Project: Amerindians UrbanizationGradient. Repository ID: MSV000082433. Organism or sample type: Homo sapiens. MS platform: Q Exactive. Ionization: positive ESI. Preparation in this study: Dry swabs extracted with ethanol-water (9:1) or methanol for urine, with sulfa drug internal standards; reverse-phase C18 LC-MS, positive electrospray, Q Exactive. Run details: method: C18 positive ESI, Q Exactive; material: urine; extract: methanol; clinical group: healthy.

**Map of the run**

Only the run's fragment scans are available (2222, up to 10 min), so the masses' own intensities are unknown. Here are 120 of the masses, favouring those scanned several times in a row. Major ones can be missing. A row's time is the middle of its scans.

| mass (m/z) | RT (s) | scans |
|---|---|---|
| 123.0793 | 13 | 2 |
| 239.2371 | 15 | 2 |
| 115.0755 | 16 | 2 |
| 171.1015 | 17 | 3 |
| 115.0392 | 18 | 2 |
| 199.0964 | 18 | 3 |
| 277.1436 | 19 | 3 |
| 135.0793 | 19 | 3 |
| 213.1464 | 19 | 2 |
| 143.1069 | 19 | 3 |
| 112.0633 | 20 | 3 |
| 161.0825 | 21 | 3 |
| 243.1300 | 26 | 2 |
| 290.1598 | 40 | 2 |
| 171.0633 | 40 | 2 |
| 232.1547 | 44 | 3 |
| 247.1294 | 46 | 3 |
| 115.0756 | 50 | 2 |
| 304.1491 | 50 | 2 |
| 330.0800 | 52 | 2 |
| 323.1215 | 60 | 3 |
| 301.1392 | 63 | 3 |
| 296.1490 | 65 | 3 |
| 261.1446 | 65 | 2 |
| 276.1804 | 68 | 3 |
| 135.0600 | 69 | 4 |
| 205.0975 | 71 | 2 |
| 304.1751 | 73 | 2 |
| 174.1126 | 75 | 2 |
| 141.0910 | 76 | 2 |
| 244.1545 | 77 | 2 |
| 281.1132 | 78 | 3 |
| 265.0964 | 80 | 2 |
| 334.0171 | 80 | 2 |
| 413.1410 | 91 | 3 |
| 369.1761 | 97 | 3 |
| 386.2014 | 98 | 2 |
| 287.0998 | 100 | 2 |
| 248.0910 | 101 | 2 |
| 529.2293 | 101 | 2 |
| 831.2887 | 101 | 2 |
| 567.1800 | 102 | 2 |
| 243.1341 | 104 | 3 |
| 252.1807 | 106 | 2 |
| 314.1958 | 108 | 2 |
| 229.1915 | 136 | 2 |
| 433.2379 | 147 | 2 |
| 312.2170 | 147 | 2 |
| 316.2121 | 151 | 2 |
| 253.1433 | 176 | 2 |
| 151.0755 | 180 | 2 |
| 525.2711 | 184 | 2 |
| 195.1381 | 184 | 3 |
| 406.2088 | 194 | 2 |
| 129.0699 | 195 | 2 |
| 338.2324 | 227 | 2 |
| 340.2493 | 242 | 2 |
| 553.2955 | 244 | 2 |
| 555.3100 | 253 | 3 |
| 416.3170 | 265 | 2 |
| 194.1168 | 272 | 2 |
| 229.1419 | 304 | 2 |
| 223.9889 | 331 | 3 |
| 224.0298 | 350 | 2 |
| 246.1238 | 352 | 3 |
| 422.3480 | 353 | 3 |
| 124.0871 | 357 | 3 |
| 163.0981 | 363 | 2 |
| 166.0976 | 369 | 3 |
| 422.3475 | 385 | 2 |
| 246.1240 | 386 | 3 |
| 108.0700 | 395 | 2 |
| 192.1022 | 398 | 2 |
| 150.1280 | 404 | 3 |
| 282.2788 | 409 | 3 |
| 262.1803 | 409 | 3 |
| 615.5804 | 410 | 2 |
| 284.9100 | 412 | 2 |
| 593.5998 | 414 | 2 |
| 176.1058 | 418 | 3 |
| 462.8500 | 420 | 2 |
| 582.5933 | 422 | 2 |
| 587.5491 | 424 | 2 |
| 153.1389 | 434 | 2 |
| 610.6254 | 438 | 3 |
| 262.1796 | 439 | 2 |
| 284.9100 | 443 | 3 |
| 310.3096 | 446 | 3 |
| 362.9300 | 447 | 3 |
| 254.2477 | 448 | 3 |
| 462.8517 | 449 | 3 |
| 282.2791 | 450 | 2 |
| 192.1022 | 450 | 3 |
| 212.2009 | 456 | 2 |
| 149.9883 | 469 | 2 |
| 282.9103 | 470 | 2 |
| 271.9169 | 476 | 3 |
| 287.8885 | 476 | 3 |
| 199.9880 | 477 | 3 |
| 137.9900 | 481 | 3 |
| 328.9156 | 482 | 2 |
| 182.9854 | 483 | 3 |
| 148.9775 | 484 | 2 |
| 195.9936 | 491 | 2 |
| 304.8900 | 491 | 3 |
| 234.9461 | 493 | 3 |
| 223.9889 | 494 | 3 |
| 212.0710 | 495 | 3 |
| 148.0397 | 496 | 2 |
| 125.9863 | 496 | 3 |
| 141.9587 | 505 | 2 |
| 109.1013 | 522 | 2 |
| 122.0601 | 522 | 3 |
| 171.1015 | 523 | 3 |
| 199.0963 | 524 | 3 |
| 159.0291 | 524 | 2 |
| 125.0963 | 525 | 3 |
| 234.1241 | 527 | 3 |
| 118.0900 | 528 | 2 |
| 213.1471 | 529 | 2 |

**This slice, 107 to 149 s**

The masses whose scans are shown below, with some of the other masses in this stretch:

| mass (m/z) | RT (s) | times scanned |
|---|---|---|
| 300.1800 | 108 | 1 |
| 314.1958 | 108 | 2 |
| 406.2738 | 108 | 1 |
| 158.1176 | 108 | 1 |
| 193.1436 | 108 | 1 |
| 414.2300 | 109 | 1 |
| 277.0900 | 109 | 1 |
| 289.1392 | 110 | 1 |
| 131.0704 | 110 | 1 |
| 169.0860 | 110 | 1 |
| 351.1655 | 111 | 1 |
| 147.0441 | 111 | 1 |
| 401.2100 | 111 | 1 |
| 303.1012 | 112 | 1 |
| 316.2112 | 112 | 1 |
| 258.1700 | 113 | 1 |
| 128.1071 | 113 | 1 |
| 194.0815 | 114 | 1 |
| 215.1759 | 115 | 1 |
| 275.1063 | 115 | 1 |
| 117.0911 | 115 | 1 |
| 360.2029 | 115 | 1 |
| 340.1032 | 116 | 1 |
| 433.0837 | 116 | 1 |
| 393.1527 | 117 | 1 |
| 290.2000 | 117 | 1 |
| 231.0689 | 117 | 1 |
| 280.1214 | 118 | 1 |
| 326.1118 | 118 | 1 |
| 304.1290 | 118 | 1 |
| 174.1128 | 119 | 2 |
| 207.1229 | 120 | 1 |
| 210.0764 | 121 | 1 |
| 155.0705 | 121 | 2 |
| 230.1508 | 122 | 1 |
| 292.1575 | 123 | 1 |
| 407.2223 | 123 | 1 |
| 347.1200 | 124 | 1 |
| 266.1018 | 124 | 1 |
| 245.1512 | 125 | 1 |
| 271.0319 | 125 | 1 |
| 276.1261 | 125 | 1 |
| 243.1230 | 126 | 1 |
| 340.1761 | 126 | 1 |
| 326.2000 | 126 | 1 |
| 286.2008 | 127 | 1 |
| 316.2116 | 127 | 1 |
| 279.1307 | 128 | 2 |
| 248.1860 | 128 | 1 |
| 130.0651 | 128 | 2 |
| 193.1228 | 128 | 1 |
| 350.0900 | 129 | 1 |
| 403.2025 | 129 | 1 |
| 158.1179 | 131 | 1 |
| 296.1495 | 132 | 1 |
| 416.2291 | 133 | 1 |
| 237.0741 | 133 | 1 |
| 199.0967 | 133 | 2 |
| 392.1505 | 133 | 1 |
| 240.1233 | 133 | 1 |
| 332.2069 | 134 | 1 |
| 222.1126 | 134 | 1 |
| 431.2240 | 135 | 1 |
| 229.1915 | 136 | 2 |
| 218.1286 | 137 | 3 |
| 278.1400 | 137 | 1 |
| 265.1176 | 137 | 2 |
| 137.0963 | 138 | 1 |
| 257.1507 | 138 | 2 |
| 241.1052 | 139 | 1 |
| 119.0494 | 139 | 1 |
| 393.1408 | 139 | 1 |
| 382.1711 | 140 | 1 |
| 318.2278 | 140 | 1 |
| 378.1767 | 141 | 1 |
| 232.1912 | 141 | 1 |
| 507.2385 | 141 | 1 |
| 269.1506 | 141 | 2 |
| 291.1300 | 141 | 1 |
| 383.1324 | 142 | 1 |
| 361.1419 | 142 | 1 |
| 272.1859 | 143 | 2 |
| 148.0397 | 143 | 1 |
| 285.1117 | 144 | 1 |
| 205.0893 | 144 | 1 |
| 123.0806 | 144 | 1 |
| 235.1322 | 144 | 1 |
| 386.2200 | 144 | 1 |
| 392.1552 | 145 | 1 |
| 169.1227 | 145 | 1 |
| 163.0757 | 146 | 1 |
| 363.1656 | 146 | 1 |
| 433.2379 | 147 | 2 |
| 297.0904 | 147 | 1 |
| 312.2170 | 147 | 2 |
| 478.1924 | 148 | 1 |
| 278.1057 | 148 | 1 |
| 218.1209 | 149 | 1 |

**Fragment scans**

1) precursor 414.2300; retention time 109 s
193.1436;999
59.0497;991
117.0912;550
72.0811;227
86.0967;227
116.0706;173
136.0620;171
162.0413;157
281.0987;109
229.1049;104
Fragments with one fitting formula: 117.0912 C6H13O2+, 116.0706 C5H10NO2+, 86.0967 C5H12N+, 72.0811 C4H10N+, 59.0497 C3H7O+. Commonly read as 86.0967 (leucine or isoleucine immonium), though other structures fit.

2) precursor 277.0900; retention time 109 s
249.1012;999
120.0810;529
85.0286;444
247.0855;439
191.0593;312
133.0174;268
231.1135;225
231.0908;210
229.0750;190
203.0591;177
Fragments with one fitting formula: 85.0286 C4H5O2+.

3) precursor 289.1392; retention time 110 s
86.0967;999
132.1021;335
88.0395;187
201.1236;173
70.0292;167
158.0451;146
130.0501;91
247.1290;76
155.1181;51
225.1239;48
C12H21N2O6+; most likely C12H20N2O6 as [M+H]+. No structure assigned. Likely class: Carboxylic acids and derivatives.

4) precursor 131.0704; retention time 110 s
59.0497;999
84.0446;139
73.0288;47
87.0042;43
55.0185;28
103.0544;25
Ion formula C6H11O3+; adduct and structure open. Possibly formed in the source.

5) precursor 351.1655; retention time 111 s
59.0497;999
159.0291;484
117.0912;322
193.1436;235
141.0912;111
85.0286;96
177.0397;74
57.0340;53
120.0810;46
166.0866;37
Ion formula probably C15H27O9+.

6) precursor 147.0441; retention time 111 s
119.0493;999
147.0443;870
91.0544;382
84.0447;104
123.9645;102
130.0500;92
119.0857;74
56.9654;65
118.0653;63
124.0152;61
Precursor loses CO to 119.0493. Ion formula C9H7O2+; adduct and structure open. A better scan would help confirm this.

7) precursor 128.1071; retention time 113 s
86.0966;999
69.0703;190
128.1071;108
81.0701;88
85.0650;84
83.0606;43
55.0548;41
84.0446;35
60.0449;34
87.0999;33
Ion formula C7H14NO+; adduct and structure open.
Candidates, with the chance of each:
- 3-Amino-5-methylhexanoic acid, CC(C)CC(N)CC(=O)O as [M+H-H2O]+, p=24%
- 4-butylazetidin-2-one, CCCCC1CC(=O)N1 as [M+H]+, p=5%
- 3-Amino-4-methylhexanoic acid, CCC(C)C(N)CC(=O)O as [M+H-H2O]+, p=4%
- 4-(2-methylpropyl)azetidin-2-one, CC(C)CC1CC(=O)N1 as [M+H]+, p=3%
- other, p=64%

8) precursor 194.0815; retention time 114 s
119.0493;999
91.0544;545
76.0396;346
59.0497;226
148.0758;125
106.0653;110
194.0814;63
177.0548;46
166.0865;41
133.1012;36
Ion formula C10H12NO3+; adduct and structure open.

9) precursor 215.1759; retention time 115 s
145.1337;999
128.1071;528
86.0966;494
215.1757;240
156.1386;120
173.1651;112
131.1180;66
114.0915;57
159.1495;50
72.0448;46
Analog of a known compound (CCC(=O)NCCCCCNC(C)=O); mass difference +14.0157, +CH2. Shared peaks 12, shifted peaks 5. That gives C11H22N2O2 ([M+H]+). Reads as one more CH2 (methylated form or homolog).

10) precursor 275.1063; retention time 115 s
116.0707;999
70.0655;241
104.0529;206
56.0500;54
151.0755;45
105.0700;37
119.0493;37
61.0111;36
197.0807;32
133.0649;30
C11H19N2O4S+; most likely C11H18N2O4S as [M+H]+. No structure assigned. Likely class: Carboxylic acids and derivatives.
Candidates for C11H18N2O4S [M+H]+, with the chance of each:
- CSCCC(NC=O)C(=O)N1CCCC1C(=O)O (in silico), p=23%
- other, p=77%

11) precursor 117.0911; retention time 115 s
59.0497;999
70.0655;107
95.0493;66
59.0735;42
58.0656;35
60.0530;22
The ion at 59.0497 would be the monomer if this is a proton-bound dimer. Fragments with one fitting formula: 70.0655 C4H8N+, 59.0497 C3H7O+.

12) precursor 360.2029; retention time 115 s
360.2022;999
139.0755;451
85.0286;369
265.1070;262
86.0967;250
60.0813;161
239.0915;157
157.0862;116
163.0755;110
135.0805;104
C17H30NO7+; most likely C17H29NO7 as [M+H]+. No structure assigned. Likely class: Fatty Acyls.

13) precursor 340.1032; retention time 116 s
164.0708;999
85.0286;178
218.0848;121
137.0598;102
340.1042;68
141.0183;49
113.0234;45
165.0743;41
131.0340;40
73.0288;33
C15H18NO8+; most likely C15H17NO8 as [M+H]+. No structure assigned. Likely class: Organooxygen compounds.
Candidates for C15H17NO8 [M+H]+, with the chance of each:
- O=C1CCc2cc(OC3OC(C(=O)O)C(O)C(O)C3O)ccc2N1, p=27%
- C=CC(=O)Nc1ccc(OC2OC(C(=O)O)C(O)C(O)C2O)cc1, p=4%
- 5-Hydroxy-6-methoxyindole glucuronide, COc1cc2[nH]ccc2cc1OC1OC(C(=O)O)C(O)C(O)C1O, p=4%
- other, p=65%

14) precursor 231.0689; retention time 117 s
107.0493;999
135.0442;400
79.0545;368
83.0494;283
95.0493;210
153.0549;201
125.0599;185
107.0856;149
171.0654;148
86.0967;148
Fragments with one fitting formula: 153.0549 C8H9O3+, 107.0493 C7H7O+, 95.0493 C6H7O+, 83.0494 C5H7O+, 79.0545 C6H7+.

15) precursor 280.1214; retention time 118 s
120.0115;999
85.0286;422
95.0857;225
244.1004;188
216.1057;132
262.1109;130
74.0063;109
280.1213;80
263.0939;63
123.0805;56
C11H22NO5S+; most likely C11H21NO5S as [M+H]+. No structure assigned. Likely class: Carboxylic acids and derivatives.
Candidates for C11H21NO5S [M+H]+, with the chance of each:
- CCCCCC(O)C(SCC(N)C(=O)O)C(=O)O (in silico), p=15%
- other, p=85%

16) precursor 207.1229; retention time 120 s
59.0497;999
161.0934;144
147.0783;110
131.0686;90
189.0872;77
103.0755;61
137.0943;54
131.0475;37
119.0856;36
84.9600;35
C9H19O5+; most likely C9H18O5 as [M+H]+. No structure assigned.

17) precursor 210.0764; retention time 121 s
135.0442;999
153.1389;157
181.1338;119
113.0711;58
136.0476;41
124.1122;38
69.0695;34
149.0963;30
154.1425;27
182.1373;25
Precursor loses C2H5NO2 to 135.0442. Ion formula C10H12NO4+; adduct and structure open. A better scan would help confirm this.

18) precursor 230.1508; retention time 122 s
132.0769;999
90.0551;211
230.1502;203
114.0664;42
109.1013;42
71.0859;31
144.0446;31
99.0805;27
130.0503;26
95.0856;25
C10H20N3O3+; most likely C10H19N3O3 as [M+H]+. No structure assigned.

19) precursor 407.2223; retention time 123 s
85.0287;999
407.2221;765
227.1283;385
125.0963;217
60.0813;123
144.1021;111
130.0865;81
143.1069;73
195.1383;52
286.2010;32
C18H35N2O6S+; most likely C18H34N2O6S as [M+H]+. No structure assigned.
Candidates for C18H34N2O6S [M+H]+, with the chance of each:
- CCCCCC(CC(=O)OC(CC(=O)[O-])C[N+](C)(C)C)SCC(N)C(=O)O (in silico), p=19%
- other, p=81%

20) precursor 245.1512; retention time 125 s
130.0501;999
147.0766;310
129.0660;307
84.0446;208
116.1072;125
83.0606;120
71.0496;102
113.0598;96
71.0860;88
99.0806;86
[M+H]+ of C11H20N2O4; probably hexanoylglutamine, CCCCCC(=O)NC(CCC(N)=O)C(=O)O or a near isomer. Likely class: Carboxylic acids and derivatives.
Candidates for C11H20N2O4 [M+H]+, with the chance of each:
- hexanoylglutamine, CCCCCC(=O)NC(CCC(N)=O)C(=O)O, p=46%
- isocaproylglutamine, CC(C)CCC(=O)NC(CCC(N)=O)C(=O)O, p=29%
- other, p=25%

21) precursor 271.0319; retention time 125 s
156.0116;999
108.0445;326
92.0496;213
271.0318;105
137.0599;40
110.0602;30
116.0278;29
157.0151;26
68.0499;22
Putatively sulfamethizole (C9H10N4O2S2, [M+H]+): Cc1nnc(NS(=O)(=O)c2ccc(N)cc2)s1. Compound class: Benzenoids > Benzene and substituted derivatives.

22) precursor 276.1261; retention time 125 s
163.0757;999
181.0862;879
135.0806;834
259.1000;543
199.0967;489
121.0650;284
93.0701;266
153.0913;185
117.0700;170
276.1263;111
Ion formula C12H22NO4S+; adduct and structure open.

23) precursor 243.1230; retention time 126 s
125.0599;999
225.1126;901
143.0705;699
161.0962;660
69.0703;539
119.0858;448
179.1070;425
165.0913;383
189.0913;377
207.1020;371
Ion formula C12H19O5+; adduct and structure open.

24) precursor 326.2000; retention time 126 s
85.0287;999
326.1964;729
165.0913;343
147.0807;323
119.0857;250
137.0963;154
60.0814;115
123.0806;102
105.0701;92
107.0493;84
Fragments with one fitting formula: 137.0963 C9H13O+, 123.0806 C8H11O+, 119.0857 C9H11+, 85.0287 C4H5O2+, 60.0814 C3H10N+. Commonly read as 85.0287 (the acylcarnitine marker), though other structures fit. Candidate ion formulas, none certain: C14H32NO5S+, score 0.56.

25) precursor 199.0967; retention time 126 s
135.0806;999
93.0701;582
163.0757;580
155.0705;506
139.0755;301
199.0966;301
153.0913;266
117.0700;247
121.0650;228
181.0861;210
Ion formula C10H15O4+; adduct and structure open.

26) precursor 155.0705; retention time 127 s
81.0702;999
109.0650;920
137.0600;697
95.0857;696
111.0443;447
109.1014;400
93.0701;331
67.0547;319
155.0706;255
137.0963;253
Ion formula C8H11O3+; adduct and structure open.

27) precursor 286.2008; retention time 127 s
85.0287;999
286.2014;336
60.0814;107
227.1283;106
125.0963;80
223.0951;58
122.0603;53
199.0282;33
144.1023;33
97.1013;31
Lipid: CAR 8:1 (C15H27NO4, [M+H]+).

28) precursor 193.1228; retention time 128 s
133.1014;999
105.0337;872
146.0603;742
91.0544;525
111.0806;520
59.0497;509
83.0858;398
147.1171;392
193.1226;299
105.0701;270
Ion formula C12H17O2+; adduct and structure open.

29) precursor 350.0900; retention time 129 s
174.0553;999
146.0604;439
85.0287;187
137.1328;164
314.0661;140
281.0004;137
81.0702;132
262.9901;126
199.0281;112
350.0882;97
Fragments with one fitting formula: 137.1328 C10H17+, 85.0287 C4H5O2+, 81.0702 C6H9+. Candidate ion formulas, none certain: C13H20NO8S+, score 0.28.

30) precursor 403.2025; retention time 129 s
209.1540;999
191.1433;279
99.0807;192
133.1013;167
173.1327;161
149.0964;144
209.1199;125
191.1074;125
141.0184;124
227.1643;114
Fragments with one fitting formula: 173.1327 C13H17+, 149.0964 C10H13O+, 133.1013 C10H13+, 99.0807 C6H11O+. Candidate ion formulas, none certain: C23H32O4P+, score 0.36; C25H27N2O3+, score 0.32.

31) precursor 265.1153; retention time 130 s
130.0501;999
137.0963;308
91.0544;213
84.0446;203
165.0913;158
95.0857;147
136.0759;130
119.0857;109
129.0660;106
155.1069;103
Fragments with one fitting formula: 137.0963 C9H13O+, 130.0501 C5H8NO3+, 95.0857 C7H11+, 91.0544 C7H7+, 84.0446 C4H6NO+. Commonly read as 91.0544 (benzyl or tropylium), 84.0446 (glutamate or glutamine fragment), though other structures fit. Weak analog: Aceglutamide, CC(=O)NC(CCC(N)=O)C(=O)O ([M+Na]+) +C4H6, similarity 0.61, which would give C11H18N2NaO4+.

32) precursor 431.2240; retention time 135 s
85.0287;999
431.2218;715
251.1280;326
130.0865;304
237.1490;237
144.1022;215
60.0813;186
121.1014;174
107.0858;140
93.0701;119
Ion formula probably C20H35N2O6S+.

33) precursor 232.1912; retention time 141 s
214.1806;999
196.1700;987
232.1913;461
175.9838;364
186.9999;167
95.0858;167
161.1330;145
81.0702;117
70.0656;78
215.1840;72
Precursor loses H2O to 214.1806, 2 H2O to 196.1700. C12H26NO3+; most likely C12H25NO3 as [M+H]+. No structure assigned.

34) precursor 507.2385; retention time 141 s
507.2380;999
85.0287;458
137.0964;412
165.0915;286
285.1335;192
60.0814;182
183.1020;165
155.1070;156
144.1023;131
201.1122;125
Fragments with one fitting formula: 155.1070 C9H15O2+, 144.1023 C7H14NO2+, 137.0964 C9H13O+, 85.0287 C4H5O2+, 60.0814 C3H10N+. Commonly read as 85.0287 (the acylcarnitine marker), though other structures fit.

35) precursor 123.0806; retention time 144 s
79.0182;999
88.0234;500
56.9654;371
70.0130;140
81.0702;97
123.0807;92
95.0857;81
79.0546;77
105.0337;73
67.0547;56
Ion formula C8H11O+; adduct and structure open. Possibly formed in the source. Some main peaks are unassigned, so the spectrum may be mixed.

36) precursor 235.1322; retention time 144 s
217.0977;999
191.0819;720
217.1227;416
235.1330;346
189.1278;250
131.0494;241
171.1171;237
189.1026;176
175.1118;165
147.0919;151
Precursor loses H2O to 217.1227, CH2O2 to 189.1278, C2H4O2 to 175.1118, CH2O2 + H2O to 171.1171. Ion formula C14H19O3+; adduct and structure open.

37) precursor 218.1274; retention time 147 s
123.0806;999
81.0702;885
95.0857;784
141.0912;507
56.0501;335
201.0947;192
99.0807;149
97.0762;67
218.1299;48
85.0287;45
Fragments with one fitting formula: 141.0912 C8H13O2+, 123.0806 C8H11O+, 95.0857 C7H11+, 81.0702 C6H9+, 56.0501 C3H6N+.

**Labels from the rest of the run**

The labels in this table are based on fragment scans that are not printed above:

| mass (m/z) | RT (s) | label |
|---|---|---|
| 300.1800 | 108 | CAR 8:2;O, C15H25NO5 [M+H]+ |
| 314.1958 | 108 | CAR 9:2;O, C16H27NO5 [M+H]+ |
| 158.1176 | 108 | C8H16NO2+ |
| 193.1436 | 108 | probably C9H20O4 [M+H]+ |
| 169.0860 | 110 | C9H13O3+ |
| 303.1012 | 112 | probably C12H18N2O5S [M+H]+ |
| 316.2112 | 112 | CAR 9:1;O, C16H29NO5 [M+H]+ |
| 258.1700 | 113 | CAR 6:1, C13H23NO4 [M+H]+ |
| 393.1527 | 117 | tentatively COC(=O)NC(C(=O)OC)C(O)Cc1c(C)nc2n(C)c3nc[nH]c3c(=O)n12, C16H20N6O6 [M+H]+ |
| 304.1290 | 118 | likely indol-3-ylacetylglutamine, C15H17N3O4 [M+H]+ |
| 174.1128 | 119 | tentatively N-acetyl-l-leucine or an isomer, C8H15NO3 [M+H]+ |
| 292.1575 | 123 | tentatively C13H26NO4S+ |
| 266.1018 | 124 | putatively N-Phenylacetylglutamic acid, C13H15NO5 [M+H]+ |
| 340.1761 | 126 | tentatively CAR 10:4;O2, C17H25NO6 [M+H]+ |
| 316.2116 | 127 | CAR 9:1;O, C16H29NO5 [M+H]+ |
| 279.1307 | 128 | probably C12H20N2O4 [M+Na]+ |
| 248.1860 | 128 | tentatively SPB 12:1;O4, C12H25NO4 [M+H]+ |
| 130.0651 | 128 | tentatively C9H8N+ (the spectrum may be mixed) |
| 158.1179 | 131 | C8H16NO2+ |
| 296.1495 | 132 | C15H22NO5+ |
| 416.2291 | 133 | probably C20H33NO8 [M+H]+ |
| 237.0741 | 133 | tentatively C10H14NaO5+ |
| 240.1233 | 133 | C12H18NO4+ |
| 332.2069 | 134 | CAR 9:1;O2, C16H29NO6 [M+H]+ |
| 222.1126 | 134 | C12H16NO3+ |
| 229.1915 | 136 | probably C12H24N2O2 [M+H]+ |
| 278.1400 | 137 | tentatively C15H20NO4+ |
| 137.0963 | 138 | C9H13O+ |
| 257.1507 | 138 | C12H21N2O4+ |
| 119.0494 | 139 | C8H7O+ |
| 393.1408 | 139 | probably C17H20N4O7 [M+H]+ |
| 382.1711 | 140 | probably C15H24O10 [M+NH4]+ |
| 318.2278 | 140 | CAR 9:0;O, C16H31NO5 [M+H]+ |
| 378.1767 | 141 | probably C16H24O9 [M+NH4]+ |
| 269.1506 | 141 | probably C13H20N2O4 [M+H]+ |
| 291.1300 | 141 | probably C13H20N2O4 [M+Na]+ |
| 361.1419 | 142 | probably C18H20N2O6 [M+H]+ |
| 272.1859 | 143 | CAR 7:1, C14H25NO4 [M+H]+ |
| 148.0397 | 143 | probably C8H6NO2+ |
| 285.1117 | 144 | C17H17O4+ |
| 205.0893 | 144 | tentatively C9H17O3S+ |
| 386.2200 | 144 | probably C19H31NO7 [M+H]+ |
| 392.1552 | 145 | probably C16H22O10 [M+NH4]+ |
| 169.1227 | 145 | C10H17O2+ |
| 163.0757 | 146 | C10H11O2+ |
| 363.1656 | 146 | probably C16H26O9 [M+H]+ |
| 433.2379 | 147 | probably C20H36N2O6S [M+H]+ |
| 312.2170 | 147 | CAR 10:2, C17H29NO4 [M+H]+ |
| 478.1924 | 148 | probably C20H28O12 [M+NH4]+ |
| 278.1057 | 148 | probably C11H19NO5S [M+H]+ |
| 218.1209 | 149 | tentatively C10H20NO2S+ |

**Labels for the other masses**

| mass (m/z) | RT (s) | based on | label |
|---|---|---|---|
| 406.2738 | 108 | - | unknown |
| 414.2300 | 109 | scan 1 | unknown |
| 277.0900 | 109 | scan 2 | unknown |
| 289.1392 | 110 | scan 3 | probably C12H20N2O6 [M+H]+ |
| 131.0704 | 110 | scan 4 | C6H11O3+ |
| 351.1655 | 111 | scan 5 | tentatively C15H27O9+ |
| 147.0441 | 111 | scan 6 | probably C9H7O2+ |
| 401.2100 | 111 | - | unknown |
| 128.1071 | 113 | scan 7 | C7H14NO+ |
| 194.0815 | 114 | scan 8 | C10H12NO3+ |
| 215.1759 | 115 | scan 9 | probably C11H22N2O2 [M+H]+ |
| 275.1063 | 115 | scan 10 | probably C11H18N2O4S [M+H]+ |
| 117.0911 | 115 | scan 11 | unknown |
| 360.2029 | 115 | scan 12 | probably C17H29NO7 [M+H]+ |
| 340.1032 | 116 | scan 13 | probably C15H17NO8 [M+H]+ |
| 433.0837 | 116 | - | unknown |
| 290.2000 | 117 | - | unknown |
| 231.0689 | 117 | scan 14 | unknown |
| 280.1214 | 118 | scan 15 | probably C11H21NO5S [M+H]+ |
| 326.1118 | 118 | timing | probably [M+Na]+ of the molecule that gives 304.1290 (likely indol-3-ylacetylglutamine) |
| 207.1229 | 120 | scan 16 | probably C9H18O5 [M+H]+ |
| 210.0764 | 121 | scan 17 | probably C10H12NO4+ |
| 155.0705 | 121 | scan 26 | C8H11O3+ |
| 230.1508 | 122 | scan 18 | probably C10H19N3O3 [M+H]+ |
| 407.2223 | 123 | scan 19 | probably C18H34N2O6S [M+H]+ |
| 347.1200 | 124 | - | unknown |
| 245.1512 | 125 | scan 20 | likely hexanoylglutamine or an isomer, C11H20N2O4 [M+H]+ |
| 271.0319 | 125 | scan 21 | putatively sulfamethizole, C9H10N4O2S2 [M+H]+, often an added standard |
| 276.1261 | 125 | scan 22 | C12H22NO4S+ |
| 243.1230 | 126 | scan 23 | C12H19O5+ |
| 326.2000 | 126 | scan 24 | unknown |
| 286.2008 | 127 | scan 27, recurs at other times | CAR 8:1, C15H27NO4 [M+H]+ (perhaps background, or a peak's tail) |
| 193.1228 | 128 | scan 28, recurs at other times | C12H17O2+ (perhaps background, or a peak's tail) |
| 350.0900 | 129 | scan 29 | unknown |
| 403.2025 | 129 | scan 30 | unknown |
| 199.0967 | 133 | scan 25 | C10H15O4+ |
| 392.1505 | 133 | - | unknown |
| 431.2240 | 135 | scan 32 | tentatively C20H35N2O6S+ |
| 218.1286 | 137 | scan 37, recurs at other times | unknown (perhaps background, or a peak's tail) |
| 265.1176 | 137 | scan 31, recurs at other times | unknown (perhaps background, or a peak's tail) |
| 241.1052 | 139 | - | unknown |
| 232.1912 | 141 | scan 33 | probably C12H25NO3 [M+H]+ |
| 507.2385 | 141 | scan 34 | unknown |
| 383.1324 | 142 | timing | probably [M+Na]+ of the molecule that gives 378.1767 (C16H24O9) |
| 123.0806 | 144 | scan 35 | probably C8H11O+ (the spectrum may be mixed) |
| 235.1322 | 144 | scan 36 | C14H19O3+ |
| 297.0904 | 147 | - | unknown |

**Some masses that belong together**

- At 118 s, 2 masses probably come from one molecule, likely indol-3-ylacetylglutamine (C15H17N3O4): 304.1290 [M+H]+ and 326.1118 [M+Na]+.
- At 141 s, 2 masses probably come from one molecule, C16H24O9: 378.1767 [M+NH4]+ and 383.1324 [M+Na]+.